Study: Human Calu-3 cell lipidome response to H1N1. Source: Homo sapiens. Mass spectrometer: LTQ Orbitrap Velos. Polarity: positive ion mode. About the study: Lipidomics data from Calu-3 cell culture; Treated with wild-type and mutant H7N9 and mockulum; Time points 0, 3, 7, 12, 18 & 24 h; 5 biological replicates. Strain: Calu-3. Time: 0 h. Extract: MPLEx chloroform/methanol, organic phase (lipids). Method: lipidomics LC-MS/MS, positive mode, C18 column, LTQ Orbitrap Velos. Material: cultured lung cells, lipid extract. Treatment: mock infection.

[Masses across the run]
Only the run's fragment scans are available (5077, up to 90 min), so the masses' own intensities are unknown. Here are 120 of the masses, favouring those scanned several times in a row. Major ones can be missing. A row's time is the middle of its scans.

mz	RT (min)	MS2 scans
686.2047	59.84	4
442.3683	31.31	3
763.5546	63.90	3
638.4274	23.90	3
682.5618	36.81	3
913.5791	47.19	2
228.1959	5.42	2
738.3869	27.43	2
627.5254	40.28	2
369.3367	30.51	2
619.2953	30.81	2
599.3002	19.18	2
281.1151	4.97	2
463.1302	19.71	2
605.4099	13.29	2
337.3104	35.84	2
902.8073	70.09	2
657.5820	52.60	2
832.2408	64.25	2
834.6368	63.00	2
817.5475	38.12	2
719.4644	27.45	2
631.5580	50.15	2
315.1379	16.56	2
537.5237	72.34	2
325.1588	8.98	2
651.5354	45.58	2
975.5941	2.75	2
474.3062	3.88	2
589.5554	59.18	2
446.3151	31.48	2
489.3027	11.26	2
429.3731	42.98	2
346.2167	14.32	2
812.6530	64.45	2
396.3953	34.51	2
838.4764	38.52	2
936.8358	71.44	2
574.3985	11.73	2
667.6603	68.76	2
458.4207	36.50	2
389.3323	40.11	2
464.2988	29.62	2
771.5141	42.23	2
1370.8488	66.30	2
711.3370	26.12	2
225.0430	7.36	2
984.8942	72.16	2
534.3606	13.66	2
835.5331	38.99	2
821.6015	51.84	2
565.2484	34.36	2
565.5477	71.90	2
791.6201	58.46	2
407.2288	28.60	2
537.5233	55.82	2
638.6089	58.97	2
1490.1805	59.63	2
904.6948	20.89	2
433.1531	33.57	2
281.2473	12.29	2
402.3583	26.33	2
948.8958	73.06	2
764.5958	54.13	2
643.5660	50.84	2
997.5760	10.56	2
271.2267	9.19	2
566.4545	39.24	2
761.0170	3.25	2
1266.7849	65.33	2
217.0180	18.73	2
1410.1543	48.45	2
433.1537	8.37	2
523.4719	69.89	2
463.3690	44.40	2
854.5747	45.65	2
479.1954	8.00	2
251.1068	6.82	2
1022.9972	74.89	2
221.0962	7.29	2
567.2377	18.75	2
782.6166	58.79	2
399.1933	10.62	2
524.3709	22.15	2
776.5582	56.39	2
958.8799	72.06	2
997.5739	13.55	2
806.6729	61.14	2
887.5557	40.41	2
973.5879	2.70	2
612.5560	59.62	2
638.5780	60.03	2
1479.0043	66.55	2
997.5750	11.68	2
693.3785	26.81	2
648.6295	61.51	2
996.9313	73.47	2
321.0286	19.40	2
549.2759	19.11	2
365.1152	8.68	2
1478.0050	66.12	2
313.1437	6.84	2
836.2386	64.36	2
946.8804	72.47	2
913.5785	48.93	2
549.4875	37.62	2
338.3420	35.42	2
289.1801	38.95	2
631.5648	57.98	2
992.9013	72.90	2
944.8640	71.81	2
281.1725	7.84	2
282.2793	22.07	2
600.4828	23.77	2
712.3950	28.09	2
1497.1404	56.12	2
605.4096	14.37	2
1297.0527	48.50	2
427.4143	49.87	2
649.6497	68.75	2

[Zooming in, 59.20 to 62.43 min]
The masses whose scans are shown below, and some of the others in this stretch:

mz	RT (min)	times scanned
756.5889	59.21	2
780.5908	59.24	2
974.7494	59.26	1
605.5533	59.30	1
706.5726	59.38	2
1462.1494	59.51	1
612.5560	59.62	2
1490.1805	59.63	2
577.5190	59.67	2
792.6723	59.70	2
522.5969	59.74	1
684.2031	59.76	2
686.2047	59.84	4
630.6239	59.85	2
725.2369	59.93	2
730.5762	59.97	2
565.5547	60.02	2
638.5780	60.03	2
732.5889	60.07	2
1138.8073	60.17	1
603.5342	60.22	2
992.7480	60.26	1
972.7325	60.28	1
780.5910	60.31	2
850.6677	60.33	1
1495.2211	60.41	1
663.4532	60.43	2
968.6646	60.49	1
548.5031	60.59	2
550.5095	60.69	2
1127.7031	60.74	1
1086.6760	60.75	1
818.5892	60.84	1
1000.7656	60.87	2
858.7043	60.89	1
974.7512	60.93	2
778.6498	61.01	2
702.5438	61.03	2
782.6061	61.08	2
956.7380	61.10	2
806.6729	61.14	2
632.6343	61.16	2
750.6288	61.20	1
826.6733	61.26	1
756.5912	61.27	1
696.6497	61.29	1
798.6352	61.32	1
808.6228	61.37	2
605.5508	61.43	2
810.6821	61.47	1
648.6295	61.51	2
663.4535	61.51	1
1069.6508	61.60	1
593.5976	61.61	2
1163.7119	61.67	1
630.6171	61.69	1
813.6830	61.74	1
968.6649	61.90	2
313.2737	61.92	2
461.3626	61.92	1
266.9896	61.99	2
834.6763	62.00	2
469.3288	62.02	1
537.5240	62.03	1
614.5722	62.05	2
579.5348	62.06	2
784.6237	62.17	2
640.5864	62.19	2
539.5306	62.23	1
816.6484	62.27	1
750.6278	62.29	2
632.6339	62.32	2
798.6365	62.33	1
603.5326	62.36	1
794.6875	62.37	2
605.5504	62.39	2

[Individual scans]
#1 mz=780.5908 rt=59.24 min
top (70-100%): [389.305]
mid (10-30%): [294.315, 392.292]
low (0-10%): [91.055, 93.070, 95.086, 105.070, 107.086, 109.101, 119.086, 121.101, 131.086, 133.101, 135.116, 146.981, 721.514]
Composition C45H83NO7P+; not identified further. (p = 1.00). Likely class: Glycerophospholipids.
Assigned peaks: 95.086 C7H11+; 121.101 C9H13+; 294.315 C20H40N+; 389.305 C25H41O3+; 392.292 C20H43NO4P+

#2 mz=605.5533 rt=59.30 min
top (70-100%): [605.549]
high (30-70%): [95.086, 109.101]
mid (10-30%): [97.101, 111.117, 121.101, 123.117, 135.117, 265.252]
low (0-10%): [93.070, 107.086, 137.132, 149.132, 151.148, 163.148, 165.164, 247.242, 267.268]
Ion C39H73O4+, likely [M+H-H2O]+ of C39H74O5; structure open. (p = 0.95). Likely class: Glycerolipids.
Assigned peaks: 93.070 C7H9+; 95.086 C7H11+; 97.101 C7H13+; 107.086 C8H11+; 109.101 C8H13+; 111.117 C8H15+; 121.101 C9H13+; 123.117 C9H15+; 135.117 C10H15+; 137.132 C10H17+; 149.132 C11H17+; 151.148 C11H19+; 163.148 C12H19+; 165.164 C12H21+; 247.242 C18H31+; 265.252 C18H33O+; 267.268 C18H35O+; 605.549 C39H73O4+ precursor

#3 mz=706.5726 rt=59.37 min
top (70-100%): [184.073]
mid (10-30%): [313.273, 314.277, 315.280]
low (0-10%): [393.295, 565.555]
Level 3: PC O-31:0 | C39H80NO7P | [M+H]+.
Assigned peaks: 184.073 C5H15NO4P+; 313.273 C19H37O3+

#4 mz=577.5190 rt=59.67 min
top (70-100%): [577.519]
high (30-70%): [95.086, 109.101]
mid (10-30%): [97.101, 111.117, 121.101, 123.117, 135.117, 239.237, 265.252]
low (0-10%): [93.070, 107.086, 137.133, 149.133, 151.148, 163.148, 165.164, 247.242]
Composition C37H69O4+; not identified further. (p = 1.00). Likely class: Glycerolipids.
Assigned peaks: 93.070 C7H9+; 95.086 C7H11+; 97.101 C7H13+; 107.086 C8H11+; 109.101 C8H13+; 111.117 C8H15+; 121.101 C9H13+; 123.117 C9H15+; 135.117 C10H15+; 137.133 C10H17+; 149.133 C11H17+; 151.148 C11H19+; 163.148 C12H19+; 165.164 C12H21+; 239.237 C16H31O+; 247.242 C18H31+; 265.252 C18H33O+; 577.519 C37H69O4+ precursor

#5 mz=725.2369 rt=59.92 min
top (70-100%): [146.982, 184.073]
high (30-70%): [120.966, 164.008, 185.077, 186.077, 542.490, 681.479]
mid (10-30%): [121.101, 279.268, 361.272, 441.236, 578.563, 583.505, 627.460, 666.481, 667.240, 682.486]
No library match. Formula: undetermined. Small ions: 121.101 C9H13+.

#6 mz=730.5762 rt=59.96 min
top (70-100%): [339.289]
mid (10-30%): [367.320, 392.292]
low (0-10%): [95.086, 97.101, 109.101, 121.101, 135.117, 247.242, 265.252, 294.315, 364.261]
Composition C41H81NO7P+; not identified further. (p = 0.99).
Assigned peaks: 294.315 C20H40N+; 339.289 C21H39O3+; 367.320 C23H43O3+; 392.292 C20H43NO4P+

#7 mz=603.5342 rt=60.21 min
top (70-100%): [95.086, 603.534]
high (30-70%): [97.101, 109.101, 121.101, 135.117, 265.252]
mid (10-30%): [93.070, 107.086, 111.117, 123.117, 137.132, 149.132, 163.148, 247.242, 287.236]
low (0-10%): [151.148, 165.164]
Ion C39H71O4+, likely [M+H-H2O]+ of C39H72O5; structure open. (p = 0.96). Likely class: Glycerolipids.
Assigned peaks: 93.070 C7H9+; 95.086 C7H11+; 97.101 C7H13+; 107.086 C8H11+; 109.101 C8H13+; 111.117 C8H15+; 121.101 C9H13+; 123.117 C9H15+; 135.117 C10H15+; 137.132 C10H17+; 149.132 C11H17+; 151.148 C11H19+; 163.148 C12H19+; 165.164 C12H21+; 247.242 C18H31+; 265.252 C18H33O+; 287.236 C20H31O+; 603.534 C39H71O4+ precursor

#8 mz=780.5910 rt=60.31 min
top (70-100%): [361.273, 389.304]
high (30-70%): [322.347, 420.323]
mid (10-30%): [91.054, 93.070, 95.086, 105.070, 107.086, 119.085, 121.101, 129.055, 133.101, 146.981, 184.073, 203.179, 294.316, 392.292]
Composition C45H83NO7P+; not identified further. (p = 1.00).
Assigned peaks: 91.054 C7H7+; 93.070 C7H9+; 95.086 C7H11+; 105.070 C8H9+; 107.086 C8H11+; 119.085 C9H11+; 121.101 C9H13+; 129.055 C6H9O3+; 133.101 C10H13+; 184.073 C5H15NO4P+; 203.179 C15H23+; 294.316 C20H40N+; 322.347 C22H44N+; 361.273 C23H37O3+; 389.304 C25H41O3+; 392.292 C20H43NO4P+; 420.323 C22H47NO4P+

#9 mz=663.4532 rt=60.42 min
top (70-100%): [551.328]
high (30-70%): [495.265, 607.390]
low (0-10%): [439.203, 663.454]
Likely Tris(2,4-di-tert-butylphenyl)phosphate, CC(C)(C)c1ccc(OP(=O)(Oc2ccc(C(C)(C)C)cc2C(C)(C)C)Oc2ccc(C(C)(C)C)cc2C(C)(C)C)c(C(C)(C)C)c1 (C42H63O4P, [M+H]+). (p = 0.80). Likely class: Organic phosphoric acids and derivatives.
Ranked candidates for C42H63O4P [M+H]+: Tris(2,4-di-tert-butylphenyl)phosphate, CC(C)(C)c1ccc(OP(=O)(Oc2ccc(C(C)(C)C)cc2C(C)(C)C)Oc2ccc(C(C)(C)C)cc2C(C)(C)C)c(C(C)(C)C)c1 (80%); tris(3,5-ditert-butylphenyl) phosphate, CC(C)(C)c1cc(OP(=O)(Oc2cc(C(C)(C)C)cc(C(C)(C)C)c2)Oc2cc(C(C)(C)C)cc(C(C)(C)C)c2)cc(C(C)(C)C)c1 (4%); other (16%)
Assigned peaks: 439.203 C26H32O4P+; 495.265 C30H40O4P+; 551.328 C34H48O4P+; 607.390 C38H56O4P+ loss of C4H8; 663.454 C42H64O4P+ precursor

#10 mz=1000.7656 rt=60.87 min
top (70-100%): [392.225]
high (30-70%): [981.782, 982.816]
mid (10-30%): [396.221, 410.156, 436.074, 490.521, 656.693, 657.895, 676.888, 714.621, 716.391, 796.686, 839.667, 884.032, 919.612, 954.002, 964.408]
Tentative composition C56H106NO13+.

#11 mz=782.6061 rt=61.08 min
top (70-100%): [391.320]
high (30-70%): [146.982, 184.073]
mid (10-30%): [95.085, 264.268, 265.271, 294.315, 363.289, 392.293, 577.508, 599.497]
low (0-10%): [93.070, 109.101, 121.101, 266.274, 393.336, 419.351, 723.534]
Composition C45H85NO7P+; not identified further. (p = 0.97). Likely class: Glycerophospholipids.
Assigned peaks: 93.070 C7H9+; 95.085 C7H11+; 109.101 C8H13+; 121.101 C9H13+; 184.073 C5H15NO4P+; 264.268 C18H34N+; 294.315 C20H40N+; 363.289 C23H39O3+; 391.320 C25H43O3+; 392.293 C20H43NO4P+; 393.336 C25H45O3+; 419.351 C27H47O3+; 577.508 C36H67NO4+•; 723.534 C42H76O7P+ loss of C3H9N

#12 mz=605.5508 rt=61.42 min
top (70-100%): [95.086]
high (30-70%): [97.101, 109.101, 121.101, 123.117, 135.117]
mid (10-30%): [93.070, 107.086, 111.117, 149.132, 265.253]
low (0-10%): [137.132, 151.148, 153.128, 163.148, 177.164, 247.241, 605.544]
Ion C39H73O4+, likely [M+H-H2O]+ of C39H74O5; structure open. (p = 0.94).
Assigned peaks: 93.070 C7H9+; 95.086 C7H11+; 97.101 C7H13+; 107.086 C8H11+; 109.101 C8H13+; 111.117 C8H15+; 121.101 C9H13+; 123.117 C9H15+; 135.117 C10H15+; 137.132 C10H17+; 149.132 C11H17+; 151.148 C11H19+; 163.148 C12H19+; 177.164 C13H21+; 247.241 C18H31+; 265.253 C18H33O+; 605.544 C39H73O4+ precursor

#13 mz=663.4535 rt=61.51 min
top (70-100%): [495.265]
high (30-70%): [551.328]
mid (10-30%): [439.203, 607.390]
C42H63O4P, seen as [M+H]+. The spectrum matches Tris(2,4-di-tert-butylphenyl)phosphate, CC(C)(C)c1ccc(OP(=O)(Oc2ccc(C(C)(C)C)cc2C(C)(C)C)Oc2ccc(C(C)(C)C)cc2C(C)(C)C)c(C(C)(C)C)c1 (MSI level 2). Belongs to Organic acids and derivatives > Organic phosphoric acids and derivatives.
Assigned peaks: 439.203 C26H32O4P+; 495.265 C30H40O4P+; 551.328 C34H48O4P+; 607.390 C38H56O4P+ loss of C4H8

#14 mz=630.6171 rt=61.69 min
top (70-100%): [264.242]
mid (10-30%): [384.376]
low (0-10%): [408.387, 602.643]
Tentative composition C42H80NO2+. This scan alone may not settle the call. Some main peaks are unassigned, so the spectrum may be mixed.

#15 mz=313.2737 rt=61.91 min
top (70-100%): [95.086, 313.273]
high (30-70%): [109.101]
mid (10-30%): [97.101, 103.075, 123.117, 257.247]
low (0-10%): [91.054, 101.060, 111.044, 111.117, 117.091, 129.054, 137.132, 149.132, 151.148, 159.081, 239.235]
Composition C19H37O3+; not identified further. (p = 1.00).
Assigned peaks: 91.054 C7H7+; 95.086 C7H11+; 97.101 C7H13+; 101.060 C5H9O2+; 103.075 C5H11O2+; 109.101 C8H13+; 111.044 C6H7O2+; 111.117 C8H15+; 117.091 C6H13O2+; 123.117 C9H15+; 129.054 C6H9O3+; 137.132 C10H17+; 149.132 C11H17+; 151.148 C11H19+; 257.247 C16H33O2+ loss of C3H4O; 313.273 C19H37O3+ precursor

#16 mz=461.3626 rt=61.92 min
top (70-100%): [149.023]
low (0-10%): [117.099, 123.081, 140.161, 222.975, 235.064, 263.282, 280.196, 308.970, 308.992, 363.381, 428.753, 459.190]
Tentative composition C29H49O4+. (p = 0.65).
Ranked candidates for C29H48O4 [M+H]+: 1-O-decyl 2-O-undecyl benzene-1,2-dicarboxylate, CCCCCCCCCCCOC(=O)c1ccccc1C(=O)OCCCCCCCCCC (19%); 1-O-decyl 2-O-(9-methyldecyl) benzene-1,2-dicarboxylate, CCCCCCCCCCOC(=O)c1ccccc1C(=O)OCCCCCCCCC(C)C (9%); 2-O-(8-methylnonyl) 1-O-undecyl benzene-1,2-dicarboxylate, CCCCCCCCCCCOC(=O)c1ccccc1C(=O)OCCCCCCCC(C)C (6%); other (66%)
Assigned peaks: 149.023 C8H5O3+

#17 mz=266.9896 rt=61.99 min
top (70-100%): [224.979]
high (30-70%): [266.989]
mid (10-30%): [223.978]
Likely inorganic or metal-containing ion. (p = 0.80)

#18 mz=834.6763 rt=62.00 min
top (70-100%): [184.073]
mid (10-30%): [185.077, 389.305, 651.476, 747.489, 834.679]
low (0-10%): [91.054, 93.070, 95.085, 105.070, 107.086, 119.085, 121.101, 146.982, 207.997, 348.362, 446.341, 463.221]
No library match. Formula: undetermined. Small ions: 121.101 C9H13+, 95.085 C7H11+, 93.070 C7H9+.

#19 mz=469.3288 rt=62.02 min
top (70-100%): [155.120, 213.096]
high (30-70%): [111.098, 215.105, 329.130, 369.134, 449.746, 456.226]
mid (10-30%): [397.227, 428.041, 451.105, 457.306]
Tentative composition C28H46NaO4+. This scan alone may not settle the call.

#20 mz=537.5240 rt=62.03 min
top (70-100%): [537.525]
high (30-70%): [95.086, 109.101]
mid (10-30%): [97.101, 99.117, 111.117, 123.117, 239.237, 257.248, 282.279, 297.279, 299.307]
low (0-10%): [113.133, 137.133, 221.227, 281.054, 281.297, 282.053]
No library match. Formula candidates: C35H69O3+ 0.79. The first would be C35H68O3 as [M+H]+. Assuming C35H69O3+: fragments: 297.279 C19H37O2+, 257.248 C16H33O2+, 239.237 C16H31O+, 221.227 C16H29+, 137.133 C10H17+, 123.117 C9H15+, 113.133 C8H17+, 111.117 C8H15+, 109.101 C8H13+, 99.117 C7H15+, 97.101 C7H13+, 95.086 C7H11+.

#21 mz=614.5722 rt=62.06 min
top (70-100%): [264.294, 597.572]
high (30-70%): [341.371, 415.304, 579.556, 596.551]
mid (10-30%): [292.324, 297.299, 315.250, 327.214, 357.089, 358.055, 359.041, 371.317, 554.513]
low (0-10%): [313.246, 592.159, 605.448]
Tentative composition C37H76NO5+.

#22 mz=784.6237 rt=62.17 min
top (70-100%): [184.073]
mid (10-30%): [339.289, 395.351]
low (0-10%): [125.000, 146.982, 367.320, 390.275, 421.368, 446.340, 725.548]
Probably PE O-40:3, C45H86NO7P, as [M+H]+. (p = 0.75).
Assigned peaks: 184.073 C5H15NO4P+; 339.289 C21H39O3+; 367.320 C23H43O3+; 395.351 C25H47O3+

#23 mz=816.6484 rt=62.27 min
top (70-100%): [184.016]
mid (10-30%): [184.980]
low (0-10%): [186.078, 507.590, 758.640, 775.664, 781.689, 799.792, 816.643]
Probably PC 38:1, C46H90NO8P, as [M+H]+. (p = 0.71).
Assigned peaks: 184.016 C7H7NO3P+; 758.640 C44H89NO6P+ loss of C2H2O2; 816.643 C46H91NO8P+ precursor

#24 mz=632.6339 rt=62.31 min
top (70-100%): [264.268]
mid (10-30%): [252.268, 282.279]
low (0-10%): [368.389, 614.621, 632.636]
ceramide; Cer 18:1;O2/24:0; C42H83NO3; [M+H-H2O]+.
Assigned peaks: 252.268 C17H34N+; 264.268 C18H34N+; 282.279 C18H36NO+; 632.636 C42H82NO2+ precursor

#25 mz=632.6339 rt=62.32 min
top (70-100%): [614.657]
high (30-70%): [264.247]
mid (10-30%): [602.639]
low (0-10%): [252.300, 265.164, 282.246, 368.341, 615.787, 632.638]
Composition C42H82NO2+; not identified further. This scan alone may not settle the call. Some main peaks are unassigned, so the spectrum may be mixed.

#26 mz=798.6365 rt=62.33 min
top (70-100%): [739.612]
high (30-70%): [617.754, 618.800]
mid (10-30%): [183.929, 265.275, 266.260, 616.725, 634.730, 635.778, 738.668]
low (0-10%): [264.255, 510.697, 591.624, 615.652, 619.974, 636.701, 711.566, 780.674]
Tentative composition C46H89NO7P+. This ion alone may not settle the call. Some main peaks are unassigned, so the spectrum may be mixed.

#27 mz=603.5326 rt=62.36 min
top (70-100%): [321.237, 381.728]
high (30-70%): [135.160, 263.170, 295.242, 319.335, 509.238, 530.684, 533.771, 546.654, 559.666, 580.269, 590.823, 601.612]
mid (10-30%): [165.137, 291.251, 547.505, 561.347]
Tentative composition C37H72NaO4+. This ion alone may not settle the call.

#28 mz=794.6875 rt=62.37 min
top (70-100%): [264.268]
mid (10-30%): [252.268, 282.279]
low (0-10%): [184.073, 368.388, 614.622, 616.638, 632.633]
Ion C48H92NO7+, likely [M+H-H2O]+ of C48H93NO8; structure open. (p = 0.99). Likely class: Sphingolipids.
Assigned peaks: 252.268 C17H34N+; 264.268 C18H34N+; 282.279 C18H36NO+; 616.638 C42H82NO+

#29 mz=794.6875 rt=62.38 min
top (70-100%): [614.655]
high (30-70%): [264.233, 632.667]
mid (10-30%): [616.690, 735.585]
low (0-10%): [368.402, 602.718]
Composition C48H92NO7+; not identified further. This scan alone may not settle the call.

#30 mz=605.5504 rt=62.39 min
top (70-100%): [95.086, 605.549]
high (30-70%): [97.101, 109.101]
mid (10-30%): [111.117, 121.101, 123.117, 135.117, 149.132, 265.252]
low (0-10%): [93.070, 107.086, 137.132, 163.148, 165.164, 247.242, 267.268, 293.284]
Ion C39H73O4+, likely [M+H-H2O]+ of C39H74O5; structure open. (p = 0.95). Likely class: Glycerolipids.
Assigned peaks: 93.070 C7H9+; 95.086 C7H11+; 97.101 C7H13+; 107.086 C8H11+; 109.101 C8H13+; 111.117 C8H15+; 121.101 C9H13+; 123.117 C9H15+; 135.117 C10H15+; 137.132 C10H17+; 149.132 C11H17+; 163.148 C12H19+; 165.164 C12H21+; 247.242 C18H31+; 265.252 C18H33O+; 267.268 C18H35O+; 293.284 C20H37O+; 605.549 C39H73O4+ precursor

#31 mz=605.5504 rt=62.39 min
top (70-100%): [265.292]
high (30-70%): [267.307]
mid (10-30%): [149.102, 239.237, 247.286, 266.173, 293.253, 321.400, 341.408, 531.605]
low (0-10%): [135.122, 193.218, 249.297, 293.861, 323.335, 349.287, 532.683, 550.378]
Tentative composition C39H73O4+.

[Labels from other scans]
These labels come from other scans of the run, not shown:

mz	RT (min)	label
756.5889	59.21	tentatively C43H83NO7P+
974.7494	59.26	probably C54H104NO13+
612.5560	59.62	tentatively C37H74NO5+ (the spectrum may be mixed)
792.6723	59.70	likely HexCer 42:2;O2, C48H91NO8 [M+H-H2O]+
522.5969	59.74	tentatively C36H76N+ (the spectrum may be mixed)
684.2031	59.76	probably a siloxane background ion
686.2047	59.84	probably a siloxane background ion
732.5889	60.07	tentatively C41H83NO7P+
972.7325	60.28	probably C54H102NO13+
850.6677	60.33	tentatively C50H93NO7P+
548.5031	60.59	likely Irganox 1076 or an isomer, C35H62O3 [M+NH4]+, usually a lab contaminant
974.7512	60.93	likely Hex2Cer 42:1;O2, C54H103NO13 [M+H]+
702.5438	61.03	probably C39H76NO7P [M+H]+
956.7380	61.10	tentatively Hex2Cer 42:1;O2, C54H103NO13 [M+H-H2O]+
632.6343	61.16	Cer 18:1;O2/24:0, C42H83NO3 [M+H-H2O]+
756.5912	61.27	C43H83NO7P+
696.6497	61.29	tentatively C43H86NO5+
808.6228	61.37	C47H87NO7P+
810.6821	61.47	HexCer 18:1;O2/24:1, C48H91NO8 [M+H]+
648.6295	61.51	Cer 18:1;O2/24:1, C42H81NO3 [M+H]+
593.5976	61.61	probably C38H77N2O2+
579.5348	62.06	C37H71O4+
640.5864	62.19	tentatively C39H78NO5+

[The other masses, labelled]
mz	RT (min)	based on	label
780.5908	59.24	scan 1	C45H83NO7P+
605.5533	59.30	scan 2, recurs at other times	probably C39H74O5 [M+H-H2O]+ (perhaps background, or a peak's tail)
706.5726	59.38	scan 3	PC O-31:0, C39H80NO7P [M+H]+
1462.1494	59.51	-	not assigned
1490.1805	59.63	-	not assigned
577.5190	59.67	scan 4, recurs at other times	C37H69O4+ (perhaps background, or a peak's tail)
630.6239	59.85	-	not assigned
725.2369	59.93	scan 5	not assigned
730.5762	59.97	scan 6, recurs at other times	C41H81NO7P+ (perhaps background, or a peak's tail)
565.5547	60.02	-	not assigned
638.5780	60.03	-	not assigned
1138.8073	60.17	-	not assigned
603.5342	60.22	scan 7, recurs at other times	probably C39H72O5 [M+H-H2O]+ (perhaps background, or a peak's tail)
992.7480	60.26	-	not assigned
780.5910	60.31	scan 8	C45H83NO7P+
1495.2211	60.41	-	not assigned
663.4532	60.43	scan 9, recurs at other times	likely Tris(2,4-di-tert-butylphenyl)phosphate, C42H63O4P [M+H]+, usually a lab contaminant (perhaps background, or a peak's tail)
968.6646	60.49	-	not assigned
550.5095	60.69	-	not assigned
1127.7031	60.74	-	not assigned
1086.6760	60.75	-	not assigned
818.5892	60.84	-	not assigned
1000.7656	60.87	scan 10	tentatively C56H106NO13+
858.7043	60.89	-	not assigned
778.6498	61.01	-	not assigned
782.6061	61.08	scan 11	C45H85NO7P+
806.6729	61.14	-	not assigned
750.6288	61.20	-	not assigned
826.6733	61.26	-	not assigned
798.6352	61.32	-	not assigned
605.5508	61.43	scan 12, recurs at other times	probably C39H74O5 [M+H-H2O]+ (perhaps background, or a peak's tail)
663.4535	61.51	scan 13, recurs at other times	putatively Tris(2,4-di-tert-butylphenyl)phosphate, C42H63O4P [M+H]+, usually a lab contaminant (perhaps background, or a peak's tail)
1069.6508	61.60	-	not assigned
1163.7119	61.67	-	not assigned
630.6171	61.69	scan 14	tentatively C42H80NO2+ (the spectrum may be mixed)
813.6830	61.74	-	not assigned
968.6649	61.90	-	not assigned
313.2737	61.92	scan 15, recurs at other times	C19H37O3+ (perhaps background, or a peak's tail)
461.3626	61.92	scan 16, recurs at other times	tentatively C29H49O4+ (perhaps background, or a peak's tail)
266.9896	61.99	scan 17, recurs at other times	probably an inorganic or metal-containing ion (perhaps background, or a peak's tail)
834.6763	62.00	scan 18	not assigned
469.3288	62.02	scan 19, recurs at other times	tentatively C28H46NaO4+ (perhaps background, or a peak's tail)
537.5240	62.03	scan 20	not assigned
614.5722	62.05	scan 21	tentatively C37H76NO5+
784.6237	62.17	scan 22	likely PE O-40:3, C45H86NO7P [M+H]+
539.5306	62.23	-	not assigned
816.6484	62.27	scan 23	likely PC 38:1, C46H90NO8P [M+H]+
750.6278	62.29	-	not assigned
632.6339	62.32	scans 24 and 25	Cer 18:1;O2/24:0, C42H83NO3 [M+H-H2O]+
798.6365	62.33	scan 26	tentatively C46H89NO7P+ (the spectrum may be mixed)
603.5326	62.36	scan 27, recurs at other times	tentatively C37H72NaO4+ (perhaps background, or a peak's tail)
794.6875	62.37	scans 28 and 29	probably C48H93NO8 [M+H-H2O]+
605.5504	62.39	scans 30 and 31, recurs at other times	probably C39H74O5 [M+H-H2O]+ (perhaps background, or a peak's tail)